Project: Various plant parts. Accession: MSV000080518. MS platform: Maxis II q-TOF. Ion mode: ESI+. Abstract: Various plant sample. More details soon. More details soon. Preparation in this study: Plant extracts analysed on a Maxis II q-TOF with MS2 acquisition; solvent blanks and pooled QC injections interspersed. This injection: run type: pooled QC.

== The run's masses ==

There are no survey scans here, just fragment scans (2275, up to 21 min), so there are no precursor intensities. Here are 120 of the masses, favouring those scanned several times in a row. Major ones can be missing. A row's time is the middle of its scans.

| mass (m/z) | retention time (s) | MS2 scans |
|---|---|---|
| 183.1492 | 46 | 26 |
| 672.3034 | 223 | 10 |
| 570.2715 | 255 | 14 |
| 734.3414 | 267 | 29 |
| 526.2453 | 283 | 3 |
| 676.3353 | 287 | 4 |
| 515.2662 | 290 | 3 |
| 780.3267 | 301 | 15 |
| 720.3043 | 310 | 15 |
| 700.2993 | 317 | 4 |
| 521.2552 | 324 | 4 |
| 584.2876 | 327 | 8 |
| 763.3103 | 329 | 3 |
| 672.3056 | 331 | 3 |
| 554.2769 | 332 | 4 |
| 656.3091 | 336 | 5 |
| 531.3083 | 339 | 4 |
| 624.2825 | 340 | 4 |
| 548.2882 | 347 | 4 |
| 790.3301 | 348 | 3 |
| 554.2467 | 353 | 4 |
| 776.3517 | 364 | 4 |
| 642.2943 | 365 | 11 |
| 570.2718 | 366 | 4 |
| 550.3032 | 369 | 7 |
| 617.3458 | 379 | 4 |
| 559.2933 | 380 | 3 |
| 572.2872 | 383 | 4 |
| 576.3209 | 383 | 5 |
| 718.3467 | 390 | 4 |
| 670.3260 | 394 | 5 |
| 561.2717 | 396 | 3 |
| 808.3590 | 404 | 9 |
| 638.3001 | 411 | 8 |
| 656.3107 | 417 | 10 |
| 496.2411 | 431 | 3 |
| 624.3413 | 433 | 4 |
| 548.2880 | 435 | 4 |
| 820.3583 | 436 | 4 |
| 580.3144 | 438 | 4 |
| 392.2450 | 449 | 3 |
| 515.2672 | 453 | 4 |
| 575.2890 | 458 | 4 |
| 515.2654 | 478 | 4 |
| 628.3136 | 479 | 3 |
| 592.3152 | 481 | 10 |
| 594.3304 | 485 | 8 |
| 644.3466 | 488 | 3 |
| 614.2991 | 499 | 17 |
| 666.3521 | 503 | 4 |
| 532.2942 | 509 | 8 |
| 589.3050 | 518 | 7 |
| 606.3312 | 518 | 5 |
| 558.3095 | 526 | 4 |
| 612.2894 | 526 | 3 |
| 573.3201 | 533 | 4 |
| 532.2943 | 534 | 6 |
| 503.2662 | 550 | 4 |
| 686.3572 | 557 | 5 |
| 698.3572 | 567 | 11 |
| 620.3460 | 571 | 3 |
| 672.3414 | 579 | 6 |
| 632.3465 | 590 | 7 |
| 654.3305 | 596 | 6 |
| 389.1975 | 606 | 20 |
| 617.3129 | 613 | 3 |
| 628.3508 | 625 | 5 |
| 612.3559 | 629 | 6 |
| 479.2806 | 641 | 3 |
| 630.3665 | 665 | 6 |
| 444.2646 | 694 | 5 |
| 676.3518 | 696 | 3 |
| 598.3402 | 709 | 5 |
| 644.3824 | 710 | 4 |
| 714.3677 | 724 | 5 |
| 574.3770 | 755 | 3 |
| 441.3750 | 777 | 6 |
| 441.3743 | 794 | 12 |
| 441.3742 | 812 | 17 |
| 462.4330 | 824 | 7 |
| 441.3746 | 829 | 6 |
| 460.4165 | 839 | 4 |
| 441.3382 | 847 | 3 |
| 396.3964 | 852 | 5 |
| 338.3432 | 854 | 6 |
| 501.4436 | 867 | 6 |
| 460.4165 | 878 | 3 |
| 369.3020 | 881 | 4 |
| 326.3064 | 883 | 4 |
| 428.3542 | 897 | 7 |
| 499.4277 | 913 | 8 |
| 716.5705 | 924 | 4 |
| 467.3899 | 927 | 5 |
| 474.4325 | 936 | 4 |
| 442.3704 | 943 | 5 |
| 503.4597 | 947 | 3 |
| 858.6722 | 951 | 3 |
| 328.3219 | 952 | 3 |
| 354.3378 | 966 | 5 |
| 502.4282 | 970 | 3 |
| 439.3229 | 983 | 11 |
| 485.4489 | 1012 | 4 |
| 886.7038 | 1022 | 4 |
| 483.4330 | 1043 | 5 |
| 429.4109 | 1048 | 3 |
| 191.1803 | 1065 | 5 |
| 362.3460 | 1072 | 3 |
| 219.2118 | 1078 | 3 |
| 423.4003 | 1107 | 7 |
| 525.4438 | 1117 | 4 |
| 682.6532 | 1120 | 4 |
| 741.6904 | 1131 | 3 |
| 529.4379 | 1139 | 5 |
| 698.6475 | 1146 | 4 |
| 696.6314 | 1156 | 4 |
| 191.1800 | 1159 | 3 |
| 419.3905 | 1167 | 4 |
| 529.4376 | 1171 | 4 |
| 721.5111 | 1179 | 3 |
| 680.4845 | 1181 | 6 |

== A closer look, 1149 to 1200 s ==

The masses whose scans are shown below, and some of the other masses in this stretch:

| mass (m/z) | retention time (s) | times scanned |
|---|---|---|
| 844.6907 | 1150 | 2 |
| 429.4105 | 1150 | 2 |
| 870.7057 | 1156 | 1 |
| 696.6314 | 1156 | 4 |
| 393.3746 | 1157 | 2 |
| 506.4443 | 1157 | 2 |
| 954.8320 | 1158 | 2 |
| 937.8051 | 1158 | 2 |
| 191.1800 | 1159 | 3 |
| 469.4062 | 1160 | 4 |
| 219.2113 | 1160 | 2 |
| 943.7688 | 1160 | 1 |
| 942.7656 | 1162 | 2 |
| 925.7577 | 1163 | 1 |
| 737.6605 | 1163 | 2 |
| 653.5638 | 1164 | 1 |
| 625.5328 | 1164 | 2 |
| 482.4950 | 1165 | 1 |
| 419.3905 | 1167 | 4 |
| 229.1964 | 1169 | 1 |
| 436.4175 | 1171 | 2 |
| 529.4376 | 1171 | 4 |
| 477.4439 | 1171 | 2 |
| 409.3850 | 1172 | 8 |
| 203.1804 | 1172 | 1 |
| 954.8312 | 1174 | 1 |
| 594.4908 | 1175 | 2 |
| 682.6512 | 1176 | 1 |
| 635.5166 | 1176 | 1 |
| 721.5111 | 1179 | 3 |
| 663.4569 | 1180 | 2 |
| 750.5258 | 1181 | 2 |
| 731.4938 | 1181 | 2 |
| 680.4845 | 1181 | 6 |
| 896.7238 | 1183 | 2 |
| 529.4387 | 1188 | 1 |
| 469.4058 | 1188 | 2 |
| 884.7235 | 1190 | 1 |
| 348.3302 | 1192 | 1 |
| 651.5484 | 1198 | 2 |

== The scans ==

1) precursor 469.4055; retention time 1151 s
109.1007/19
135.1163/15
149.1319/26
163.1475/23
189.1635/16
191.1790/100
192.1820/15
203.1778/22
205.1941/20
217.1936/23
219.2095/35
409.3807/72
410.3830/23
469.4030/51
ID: Likely formula C32H52O2 ([M+H]+, ion C32H53O2+).
Assigned peaks:
- 109.1007 C8H13+
- 135.1163 C10H15+
- 149.1319 C11H17+
- 163.1475 C12H19+
- 189.1635 C14H21+
- 191.1790 C14H23+
- 203.1778 C15H23+
- 205.1941 C15H25+
- 217.1936 C16H25+
- 219.2095 C16H27+
- 409.3807 C30H49+ (loss of C2H4O2)
- 469.4030 precursor
Structure candidates for C32H52O2 [M+H]+, most likely first:
- beta-amyrin acetate, CC(=O)OC1CCC2(C)C(CCC3(C)C2CC=C2C4CC(C)(C)CCC4(C)CCC23C)C1(C)C: 7%
- CC(=O)OC1CCC2(C)C(CCC3(C)C2CC=C2C4C(C)C(C)CCC4(C)CCC23C)C1(C)C: 7%
- none of these: 86%

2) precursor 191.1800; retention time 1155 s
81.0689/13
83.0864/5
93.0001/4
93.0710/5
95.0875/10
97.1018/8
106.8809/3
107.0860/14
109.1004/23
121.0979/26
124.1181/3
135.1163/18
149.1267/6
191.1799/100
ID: Ion formula C14H23+; adduct and structure open. May be an in-source fragment.
Assigned peaks:
- 81.0689 C6H9+
- 83.0864 C6H11+
- 93.0710 C7H9+ (loss of C7H14)
- 97.1018 C7H13+ (loss of C7H10)
- 107.0860 C8H11+ (loss of C6H12)
- 109.1004 C8H13+ (loss of C6H10)
- 135.1163 C10H15+ (loss of C4H8)
- 191.1799 precursor

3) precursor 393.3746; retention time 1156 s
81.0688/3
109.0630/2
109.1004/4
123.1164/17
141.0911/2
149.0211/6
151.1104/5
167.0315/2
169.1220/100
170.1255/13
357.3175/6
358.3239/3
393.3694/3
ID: Likely formula C26H48O2 ([M+H]+, ion C26H49O2+).
Assigned peaks:
- 123.1164 C9H15+
- 151.1104 C10H15O+
- 169.1220 C10H17O2+
- 393.3694 precursor

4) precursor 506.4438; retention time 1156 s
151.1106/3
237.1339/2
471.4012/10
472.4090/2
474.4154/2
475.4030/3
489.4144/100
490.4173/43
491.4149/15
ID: Neutral losses: NH3 to 489.4144. Formula candidates: C28H60NO6+ 0.73. The first would be C28H56O6 as [M+NH4]+. If C28H60NO6+: peaks explained: 489.4144 C28H57O6+, 471.4012 C28H55O5+. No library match.

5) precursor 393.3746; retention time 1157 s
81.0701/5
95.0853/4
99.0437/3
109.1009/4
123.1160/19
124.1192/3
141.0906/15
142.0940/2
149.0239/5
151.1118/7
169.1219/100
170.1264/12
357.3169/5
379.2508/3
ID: Likely formula C26H48O2 ([M+H]+, ion C26H49O2+). Class: Fatty Acyls.
Assigned peaks:
- 81.0701 C6H9+
- 123.1160 C9H15+
- 141.0906 C8H13O2+
- 151.1118 C10H15O+
- 169.1219 C10H17O2+

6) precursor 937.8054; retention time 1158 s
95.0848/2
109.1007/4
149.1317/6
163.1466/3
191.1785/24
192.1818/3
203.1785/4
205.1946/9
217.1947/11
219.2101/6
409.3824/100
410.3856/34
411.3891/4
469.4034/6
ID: Ion formula probably C64H105O4+.
Assigned peaks:
- 109.1007 C8H13+
- 149.1317 C11H17+
- 191.1785 C14H23+
- 203.1785 C15H23+
- 205.1946 C15H25+
- 217.1947 C16H25+
- 219.2101 C16H27+
- 409.3824 C30H49+
- 469.4034 C32H53O2+
Structure candidates for C32H52O2 [2M+H]+, most likely first:
- CC(=O)OC1CCC2(C)C(CCC3(C)C2CC=C2C4C(C)C(C)CCC4(C)CCC23C)C1(C)C: 9%
- beta-amyrin acetate, CC(=O)OC1CCC2(C)C(CCC3(C)C2CC=C2C4CC(C)(C)CCC4(C)CCC23C)C1(C)C: 6%
- none of these: 85%

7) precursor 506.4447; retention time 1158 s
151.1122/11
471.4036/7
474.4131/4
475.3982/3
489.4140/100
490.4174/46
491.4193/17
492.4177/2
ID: Neutral losses: NH3 to 489.4140. Formula candidates: C28H60NO6+ 0.27. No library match.

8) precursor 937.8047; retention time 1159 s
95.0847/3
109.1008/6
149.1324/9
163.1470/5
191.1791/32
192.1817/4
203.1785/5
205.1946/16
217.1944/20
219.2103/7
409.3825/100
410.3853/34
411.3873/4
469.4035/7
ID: Ion formula probably C64H105O4+.
Assigned peaks:
- 109.1008 C8H13+
- 149.1324 C11H17+
- 163.1470 C12H19+
- 191.1791 C14H23+
- 203.1785 C15H23+
- 205.1946 C15H25+
- 217.1944 C16H25+
- 219.2103 C16H27+
- 409.3825 C30H49+
- 469.4035 C32H53O2+
Structure candidates for C32H52O2 [2M+H]+, most likely first:
- CC(=O)OC1CCC2(C)C(CCC3(C)C2CC=C2C4C(C)C(C)CCC4(C)CCC23C)C1(C)C: 9%
- beta-amyrin acetate, CC(=O)OC1CCC2(C)C(CCC3(C)C2CC=C2C4CC(C)(C)CCC4(C)CCC23C)C1(C)C: 6%
- none of these: 85%

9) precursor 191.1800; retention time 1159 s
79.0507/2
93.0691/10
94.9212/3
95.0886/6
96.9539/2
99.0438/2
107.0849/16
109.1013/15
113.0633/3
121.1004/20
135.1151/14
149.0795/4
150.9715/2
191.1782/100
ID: Ion formula C14H23+; adduct and structure open. A better scan would help confirm this.
Assigned peaks:
- 93.0691 C7H9+ (loss of C7H14)
- 107.0849 C8H11+ (loss of C6H12)
- 109.1013 C8H13+ (loss of C6H10)
- 121.1004 C9H13+ (loss of C5H10)
- 135.1151 C10H15+ (loss of C4H8)
- 191.1782 precursor

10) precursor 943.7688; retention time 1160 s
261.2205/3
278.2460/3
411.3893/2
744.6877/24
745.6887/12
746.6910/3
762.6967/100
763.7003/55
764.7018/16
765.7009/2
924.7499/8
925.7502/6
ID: Tentatively the lipid HexCer 48:2;O5 (C54H103NO11, [M+H]+). The selected precursor is its M+1 isotope peak.

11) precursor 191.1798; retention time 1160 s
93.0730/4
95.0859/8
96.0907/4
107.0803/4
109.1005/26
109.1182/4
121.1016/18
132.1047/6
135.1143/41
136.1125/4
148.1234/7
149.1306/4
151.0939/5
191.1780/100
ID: Ion formula C14H23+; adduct and structure open. A better scan would help confirm this.

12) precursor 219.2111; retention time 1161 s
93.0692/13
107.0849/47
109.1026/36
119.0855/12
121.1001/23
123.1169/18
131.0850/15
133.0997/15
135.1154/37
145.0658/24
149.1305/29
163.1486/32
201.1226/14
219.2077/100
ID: Ion formula probably C16H27+.
Assigned peaks:
- 93.0692 C7H9+
- 107.0849 C8H11+
- 109.1026 C8H13+
- 119.0855 C9H11+
- 121.1001 C9H13+ (loss of C7H14)
- 123.1169 C9H15+ (loss of C7H12)
- 133.0997 C10H13+ (loss of C6H14)
- 135.1154 C10H15+ (loss of C6H12)
- 149.1305 C11H17+ (loss of C5H10)
- 163.1486 C12H19+ (loss of C4H8)
- 219.2077 precursor

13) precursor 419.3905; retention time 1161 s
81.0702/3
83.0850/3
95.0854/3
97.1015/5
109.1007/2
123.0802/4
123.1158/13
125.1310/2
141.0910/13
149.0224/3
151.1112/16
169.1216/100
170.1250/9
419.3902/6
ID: Likely formula C28H50O2 ([M+H]+, ion C28H51O2+).
Assigned peaks:
- 97.1015 C7H13+
- 123.1158 C9H15+
- 141.0910 C8H13O2+
- 151.1112 C10H15O+
- 169.1216 C10H17O2+
- 419.3902 precursor
Structure candidates for C28H50O2 [M+H]+, most likely first:
- [(Z)-octadec-9-enyl] 3-cyclohexyl-2-methylprop-2-enoate, CCCCCCCCC=CCCCCCCCCOC(=O)C(C)=CC1CCCCC1: 16%
- CCCCCCCCC=CCCCCCCCCOC(=O)C1C(C=C(C)C)C1(C)C (in silico): 9%
- none of these: 75%

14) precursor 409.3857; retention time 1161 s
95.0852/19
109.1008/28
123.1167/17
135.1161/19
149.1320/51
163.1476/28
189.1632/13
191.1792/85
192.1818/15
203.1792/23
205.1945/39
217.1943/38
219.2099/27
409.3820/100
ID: Ion formula C30H49+; adduct and structure open. A better scan would help confirm this.
Assigned peaks:
- 95.0852 C7H11+
- 109.1008 C8H13+
- 123.1167 C9H15+
- 135.1161 C10H15+
- 149.1320 C11H17+
- 163.1476 C12H19+
- 189.1632 C14H21+
- 191.1792 C14H23+
- 203.1792 C15H23+
- 205.1945 C15H25+
- 217.1943 C16H25+
- 219.2099 C16H27+
- 409.3820 precursor

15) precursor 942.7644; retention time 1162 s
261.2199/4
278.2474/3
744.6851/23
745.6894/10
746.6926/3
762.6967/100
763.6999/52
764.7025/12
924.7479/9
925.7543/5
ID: Tentatively the lipid HexCer 48:2;O5 (C54H103NO11, [M+H]+).
Assigned peaks:
- 744.6851 C48H90NO4+
- 762.6967 C48H92NO5+
- 763.6999 C52H91O3+
- 924.7479 C54H102NO10+ (loss of H2O)

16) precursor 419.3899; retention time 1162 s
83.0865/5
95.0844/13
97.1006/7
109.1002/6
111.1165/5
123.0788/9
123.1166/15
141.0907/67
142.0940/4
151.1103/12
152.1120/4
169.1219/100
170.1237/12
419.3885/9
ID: Likely formula C28H50O2 ([M+H]+, ion C28H51O2+).
Assigned peaks:
- 83.0865 C6H11+
- 95.0844 C7H11+
- 97.1006 C7H13+
- 109.1002 C8H13+
- 111.1165 C8H15+
- 123.0788 C8H11O+
- 123.1166 C9H15+
- 141.0907 C8H13O2+
- 151.1103 C10H15O+
- 169.1219 C10H17O2+
- 419.3885 precursor
Structure candidates for C28H50O2 [M+H]+, most likely first:
- [(Z)-octadec-9-enyl] 3-cyclohexyl-2-methylprop-2-enoate, CCCCCCCCC=CCCCCCCCCOC(=O)C(C)=CC1CCCCC1: 16%
- CCCCCCCCC=CCCCCCCCCOC(=O)C1C(C=C(C)C)C1(C)C (in silico): 9%
- none of these: 75%

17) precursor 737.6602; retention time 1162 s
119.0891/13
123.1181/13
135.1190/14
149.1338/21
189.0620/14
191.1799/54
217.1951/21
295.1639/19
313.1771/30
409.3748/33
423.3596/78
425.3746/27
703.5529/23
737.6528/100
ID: By mass alone: 149.1338 C11H17+, 123.1181 C9H15+. Formula: undetermined. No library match.

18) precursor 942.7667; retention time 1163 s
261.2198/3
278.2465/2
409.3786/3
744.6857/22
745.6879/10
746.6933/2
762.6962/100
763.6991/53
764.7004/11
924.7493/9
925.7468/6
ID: Tentatively the lipid HexCer 48:2;O5 (C54H103NO11, [M+H]+).
Assigned peaks:
- 744.6857 C48H90NO4+
- 762.6962 C48H92NO5+
- 763.6991 C52H91O3+
- 924.7493 C54H102NO10+ (loss of H2O)

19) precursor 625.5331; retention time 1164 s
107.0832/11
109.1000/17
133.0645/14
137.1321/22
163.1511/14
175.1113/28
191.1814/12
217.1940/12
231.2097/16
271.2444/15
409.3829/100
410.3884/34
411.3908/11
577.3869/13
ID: Ion formula probably C40H69N2O3+. This ion alone may not settle the call.
Assigned peaks:
- 109.1000 C8H13+
- 133.0645 C9H9O+
- 137.1321 C10H17+
- 175.1113 C12H15O+
- 217.1940 C16H25+
- 231.2097 C17H27+
- 271.2444 C20H31+

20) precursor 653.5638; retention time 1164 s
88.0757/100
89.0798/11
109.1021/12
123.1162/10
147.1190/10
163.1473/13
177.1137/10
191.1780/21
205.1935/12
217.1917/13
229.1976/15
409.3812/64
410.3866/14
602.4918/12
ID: By mass alone: 109.1021 C8H13+, 88.0757 C4H10NO+. Formula: undetermined. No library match.

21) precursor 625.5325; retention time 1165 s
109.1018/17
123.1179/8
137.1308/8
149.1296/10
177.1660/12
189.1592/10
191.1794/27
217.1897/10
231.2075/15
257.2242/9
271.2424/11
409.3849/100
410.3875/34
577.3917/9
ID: Ion formula probably C40H69N2O3+. This ion alone may not settle the call.
Assigned peaks:
- 109.1018 C8H13+
- 123.1179 C9H15+
- 137.1308 C10H17+
- 149.1296 C6H17N2O2+
- 189.1592 C9H21N2O2+
- 191.1794 C14H23+
- 217.1897 C11H25N2O2+
- 271.2424 C20H31+
- 409.3849 C30H49+

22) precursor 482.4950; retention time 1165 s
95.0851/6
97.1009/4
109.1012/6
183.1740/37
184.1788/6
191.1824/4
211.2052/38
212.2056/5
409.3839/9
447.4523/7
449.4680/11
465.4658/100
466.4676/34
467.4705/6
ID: Likely formula C31H60O2 ([M+NH4]+, ion C31H64NO2+). Class: Organooxygen compounds.
Assigned peaks:
- 95.0851 C7H11+
- 109.1012 C8H13+
- 183.1740 C12H23O+
- 211.2052 C14H27O+
- 447.4523 C31H59O+ (loss of H2O + NH3)
- 465.4658 C31H61O2+ (loss of NH3)

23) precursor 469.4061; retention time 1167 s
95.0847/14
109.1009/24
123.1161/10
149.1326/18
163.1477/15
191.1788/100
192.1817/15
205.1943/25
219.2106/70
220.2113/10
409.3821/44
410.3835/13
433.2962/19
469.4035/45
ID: Likely formula C32H52O2 ([M+H]+, ion C32H53O2+).
Assigned peaks:
- 95.0847 C7H11+
- 109.1009 C8H13+
- 123.1161 C9H15+
- 149.1326 C11H17+
- 163.1477 C12H19+
- 191.1788 C14H23+
- 205.1943 C15H25+
- 219.2106 C16H27+
- 409.3821 C30H49+ (loss of C2H4O2)
- 469.4035 precursor
Structure candidates for C32H52O2 [M+H]+, most likely first:
- beta-amyrin acetate, CC(=O)OC1CCC2(C)C(CCC3(C)C2CC=C2C4CC(C)(C)CCC4(C)CCC23C)C1(C)C: 7%
- CC(=O)OC1CCC2(C)C(CCC3(C)C2CC=C2C4C(C)C(C)CCC4(C)CCC23C)C1(C)C: 7%
- none of these: 86%

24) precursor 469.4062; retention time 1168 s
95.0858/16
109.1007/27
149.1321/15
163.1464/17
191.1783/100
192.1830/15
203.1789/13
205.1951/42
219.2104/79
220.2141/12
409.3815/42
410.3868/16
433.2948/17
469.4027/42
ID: Likely formula C32H52O2 ([M+H]+, ion C32H53O2+).
Assigned peaks:
- 95.0858 C7H11+
- 109.1007 C8H13+
- 149.1321 C11H17+
- 163.1464 C12H19+
- 191.1783 C14H23+
- 203.1789 C15H23+
- 205.1951 C15H25+
- 219.2104 C16H27+
- 409.3815 C30H49+ (loss of C2H4O2)
- 469.4027 precursor
Structure candidates for C32H52O2 [M+H]+, most likely first:
- beta-amyrin acetate, CC(=O)OC1CCC2(C)C(CCC3(C)C2CC=C2C4CC(C)(C)CCC4(C)CCC23C)C1(C)C: 7%
- CC(=O)OC1CCC2(C)C(CCC3(C)C2CC=C2C4C(C)C(C)CCC4(C)CCC23C)C1(C)C: 7%
- none of these: 86%

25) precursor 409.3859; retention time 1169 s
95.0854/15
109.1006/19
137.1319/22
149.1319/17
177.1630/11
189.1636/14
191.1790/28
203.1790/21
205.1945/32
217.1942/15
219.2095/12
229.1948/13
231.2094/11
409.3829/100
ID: Ion formula probably C30H49+. A better scan would help confirm this.
Assigned peaks:
- 95.0854 C7H11+
- 109.1006 C8H13+
- 137.1319 C10H17+
- 149.1319 C11H17+
- 177.1630 C13H21+
- 189.1636 C14H21+
- 191.1790 C14H23+
- 203.1790 C15H23+
- 205.1945 C15H25+
- 217.1942 C16H25+
- 219.2095 C16H27+
- 229.1948 C17H25+
- 231.2094 C17H27+
- 409.3829 precursor

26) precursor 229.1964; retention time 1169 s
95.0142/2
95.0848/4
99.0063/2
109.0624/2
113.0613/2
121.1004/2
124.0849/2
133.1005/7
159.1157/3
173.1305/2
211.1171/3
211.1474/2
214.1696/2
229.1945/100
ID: Ion formula probably C17H25+. This spectrum alone may not be enough to confirm it.

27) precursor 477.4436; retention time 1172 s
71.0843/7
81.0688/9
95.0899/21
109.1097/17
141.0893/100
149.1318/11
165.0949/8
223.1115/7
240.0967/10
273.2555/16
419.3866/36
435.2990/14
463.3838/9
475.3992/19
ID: Ion formula probably C30H57N2O2+. This ion alone may not settle the call.
Assigned peaks:
- 71.0843 C5H11+
- 81.0688 C6H9+
- 141.0893 C8H13O2+
- 149.1318 C11H17+
- 419.3866 C28H51O2+ (loss of C2H6N2)

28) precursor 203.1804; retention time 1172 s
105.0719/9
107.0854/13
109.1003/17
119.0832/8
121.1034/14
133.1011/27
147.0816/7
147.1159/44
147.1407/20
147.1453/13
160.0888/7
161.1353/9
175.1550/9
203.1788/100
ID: Ion formula C15H23+; adduct and structure open.

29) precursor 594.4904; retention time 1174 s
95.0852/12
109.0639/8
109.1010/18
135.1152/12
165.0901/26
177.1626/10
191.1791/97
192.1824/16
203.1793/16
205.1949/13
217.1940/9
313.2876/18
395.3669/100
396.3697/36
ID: Ion formula probably C39H64NO3+.
Assigned peaks:
- 95.0852 C7H11+
- 109.0639 C7H9O+
- 109.1010 C8H13+
- 135.1152 C10H15+
- 165.0901 C10H13O2+
- 177.1626 C13H21+
- 191.1791 C14H23+
- 203.1793 C15H23+
- 205.1949 C15H25+
- 217.1940 C16H25+
- 313.2876 C23H37+
- 395.3669 C29H47+

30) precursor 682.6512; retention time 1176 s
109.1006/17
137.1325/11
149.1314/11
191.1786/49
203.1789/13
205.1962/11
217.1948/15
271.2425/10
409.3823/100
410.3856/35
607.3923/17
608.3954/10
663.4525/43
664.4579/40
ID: Likely formula C46H80O2 ([M+NH4]+, ion C46H84NO2+).
Assigned peaks:
- 109.1006 C8H13+
- 137.1325 C10H17+
- 149.1314 C11H17+
- 191.1786 C14H23+
- 203.1789 C15H23+
- 205.1962 C15H25+
- 217.1948 C16H25+
- 271.2425 C20H31+
- 409.3823 C30H49+

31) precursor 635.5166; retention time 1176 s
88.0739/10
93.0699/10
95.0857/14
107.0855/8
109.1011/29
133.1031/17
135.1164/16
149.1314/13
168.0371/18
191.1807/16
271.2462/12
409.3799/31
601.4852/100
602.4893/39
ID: Ion formula probably C41H67N2O3+. This ion alone may not settle the call.
Assigned peaks:
- 88.0739 C4H10NO+
- 93.0699 C7H9+
- 95.0857 C7H11+
- 107.0855 C8H11+
- 109.1011 C8H13+
- 135.1164 C10H15+
- 149.1314 C11H17+
- 191.1807 C14H23+

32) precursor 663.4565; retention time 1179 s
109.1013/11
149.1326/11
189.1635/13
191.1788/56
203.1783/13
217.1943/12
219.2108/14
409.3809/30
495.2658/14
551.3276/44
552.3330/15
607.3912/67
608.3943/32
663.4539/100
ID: Ion formula probably C42H64O4P+.
Assigned peaks:
- 109.1013 C8H13+
- 149.1326 C11H17+
- 189.1635 C14H21+
- 191.1788 C14H23+
- 203.1783 C15H23+
- 217.1943 C16H25+
- 219.2108 C16H27+
- 409.3809 C30H49+
- 495.2658 C30H40O4P+
- 551.3276 C34H48O4P+
- 607.3912 C38H56O4P+ (loss of C4H8)
- 663.4539 precursor
Structure candidates for C42H63O4P [M+H]+, most likely first:
- Tris(2,4-di-tert-butylphenyl)phosphate, CC(C)(C)c1ccc(OP(=O)(Oc2ccc(C(C)(C)C)cc2C(C)(C)C)Oc2ccc(C(C)(C)C)cc2C(C)(C)C)c(C(C)(C)C)c1: 31%
- none of these: 69%

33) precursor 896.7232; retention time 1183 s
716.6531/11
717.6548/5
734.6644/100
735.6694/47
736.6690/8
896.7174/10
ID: Neutral losses: C6H10O5 to 734.6644, C6H12O6 to 716.6531. Formula: undetermined. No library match.

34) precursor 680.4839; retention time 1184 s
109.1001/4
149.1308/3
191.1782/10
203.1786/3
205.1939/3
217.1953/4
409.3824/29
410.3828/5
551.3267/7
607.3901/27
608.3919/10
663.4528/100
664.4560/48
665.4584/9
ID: Tentatively Tris(2,4-di-tert-butylphenyl)phosphate, CC(C)(C)c1ccc(OP(=O)(Oc2ccc(C(C)(C)C)cc2C(C)(C)C)Oc2ccc(C(C)(C)C)cc2C(C)(C)C)c(C(C)(C)C)c1 (C42H63O4P, [M+NH4]+).
Assigned peaks:
- 191.1782 C14H23+
- 409.3824 C30H49+
- 551.3267 C34H48O4P+
- 607.3901 C38H56O4P+ (loss of C4H11N)
- 663.4528 C42H64O4P+ (loss of NH3)
Structure candidates for C42H63O4P [M+NH4]+, most likely first:
- Tris(2,4-di-tert-butylphenyl)phosphate, CC(C)(C)c1ccc(OP(=O)(Oc2ccc(C(C)(C)C)cc2C(C)(C)C)Oc2ccc(C(C)(C)C)cc2C(C)(C)C)c(C(C)(C)C)c1: 64%
- none of these: 36%

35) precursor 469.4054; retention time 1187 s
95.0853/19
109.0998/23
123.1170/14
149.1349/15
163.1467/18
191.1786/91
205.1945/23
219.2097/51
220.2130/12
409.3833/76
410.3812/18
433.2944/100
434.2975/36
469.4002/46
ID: Likely formula C32H52O2 ([M+H]+, ion C32H53O2+). Class: Prenol lipids.
Assigned peaks:
- 95.0853 C7H11+
- 109.0998 C8H13+
- 123.1170 C9H15+
- 163.1467 C12H19+
- 191.1786 C14H23+
- 205.1945 C15H25+
- 219.2097 C16H27+
- 409.3833 C30H49+ (loss of C2H4O2)
- 469.4002 precursor
Structure candidates for C32H52O2 [M+H]+, most likely first:
- beta-amyrin acetate, CC(=O)OC1CCC2(C)C(CCC3(C)C2CC=C2C4CC(C)(C)CCC4(C)CCC23C)C1(C)C: 7%
- CC(=O)OC1CCC2(C)C(CCC3(C)C2CC=C2C4C(C)C(C)CCC4(C)CCC23C)C1(C)C: 7%
- none of these: 86%

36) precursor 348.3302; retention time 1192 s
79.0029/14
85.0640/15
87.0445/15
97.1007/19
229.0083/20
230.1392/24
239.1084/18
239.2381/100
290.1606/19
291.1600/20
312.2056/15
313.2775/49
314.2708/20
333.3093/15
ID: By mass alone: 97.1007 C7H13+, 87.0445 C4H7O2+. Formula: undetermined. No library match.

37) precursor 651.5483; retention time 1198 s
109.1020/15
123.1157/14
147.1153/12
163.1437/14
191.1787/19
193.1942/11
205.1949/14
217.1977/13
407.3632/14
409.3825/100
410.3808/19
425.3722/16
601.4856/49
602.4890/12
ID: By mass alone: 109.1020 C8H13+. Formula: undetermined. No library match.

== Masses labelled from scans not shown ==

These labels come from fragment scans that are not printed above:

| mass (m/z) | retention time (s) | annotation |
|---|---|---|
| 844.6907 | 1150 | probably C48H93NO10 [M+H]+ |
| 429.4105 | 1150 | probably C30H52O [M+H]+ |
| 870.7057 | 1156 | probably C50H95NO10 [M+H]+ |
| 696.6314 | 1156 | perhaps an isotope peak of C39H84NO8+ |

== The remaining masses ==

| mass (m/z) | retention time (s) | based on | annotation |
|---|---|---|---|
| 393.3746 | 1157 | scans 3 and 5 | probably C26H48O2 [M+H]+ |
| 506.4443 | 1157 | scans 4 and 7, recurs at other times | not assigned (perhaps background, or a peak's tail) |
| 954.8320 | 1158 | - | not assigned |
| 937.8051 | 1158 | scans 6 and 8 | tentatively C64H105O4+ |
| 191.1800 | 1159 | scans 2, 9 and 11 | C14H23+ |
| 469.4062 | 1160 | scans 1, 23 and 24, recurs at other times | probably C32H52O2 [M+H]+ (perhaps background, or a peak's tail) |
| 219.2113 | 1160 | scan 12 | tentatively C16H27+ |
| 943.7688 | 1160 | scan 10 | perhaps an isotope peak of C54H104NO11+ |
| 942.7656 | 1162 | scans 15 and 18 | tentatively HexCer 48:2;O5, C54H103NO11 [M+H]+ |
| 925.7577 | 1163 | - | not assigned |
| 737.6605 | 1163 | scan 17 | not assigned |
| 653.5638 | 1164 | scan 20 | not assigned |
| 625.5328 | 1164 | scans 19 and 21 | tentatively C40H69N2O3+ |
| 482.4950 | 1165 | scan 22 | probably C31H60O2 [M+NH4]+ |
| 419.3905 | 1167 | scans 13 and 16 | probably C28H50O2 [M+H]+ |
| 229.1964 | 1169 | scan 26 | tentatively C17H25+ |
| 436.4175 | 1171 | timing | probably [M+NH4]+ of the molecule that gives 419.3905 (C28H50O2) |
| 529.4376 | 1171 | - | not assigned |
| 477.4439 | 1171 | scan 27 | tentatively C30H57N2O2+ |
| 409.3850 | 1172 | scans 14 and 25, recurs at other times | probably C30H49+ (perhaps background, or a peak's tail) |
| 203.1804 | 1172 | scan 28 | probably C15H23+ |
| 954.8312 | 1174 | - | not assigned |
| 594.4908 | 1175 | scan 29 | tentatively C39H64NO3+ |
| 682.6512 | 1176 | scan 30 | probably C46H80O2 [M+NH4]+ |
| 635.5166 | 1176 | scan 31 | tentatively C41H67N2O3+ |
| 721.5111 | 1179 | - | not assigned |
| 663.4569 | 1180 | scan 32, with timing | probably [M+H]+ of the molecule that gives 680.4845 (tentatively Tris(2,4-di-tert-butylphenyl)phosphate), usually a lab contaminant |
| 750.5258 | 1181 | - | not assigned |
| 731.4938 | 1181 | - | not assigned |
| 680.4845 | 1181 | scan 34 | tentatively Tris(2,4-di-tert-butylphenyl)phosphate, C42H63O4P [M+NH4]+, usually a lab contaminant |
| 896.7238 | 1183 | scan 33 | not assigned |
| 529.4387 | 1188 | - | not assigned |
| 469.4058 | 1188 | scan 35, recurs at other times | probably C32H52O2 [M+H]+ (perhaps background, or a peak's tail) |
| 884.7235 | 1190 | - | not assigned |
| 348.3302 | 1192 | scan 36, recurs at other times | not assigned (perhaps background, or a peak's tail) |
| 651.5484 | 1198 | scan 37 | not assigned |

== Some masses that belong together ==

- At 1167 s, 2 masses probably come from one molecule, C28H50O2: 419.3905 [M+H]+ and 436.4175 [M+NH4]+.
- At 1181 s, 2 masses probably come from one molecule, tentatively Tris(2,4-di-tert-butylphenyl)phosphate (C42H63O4P), usually a lab contaminant: 680.4845 [M+NH4]+ and 663.4569 [M+H]+.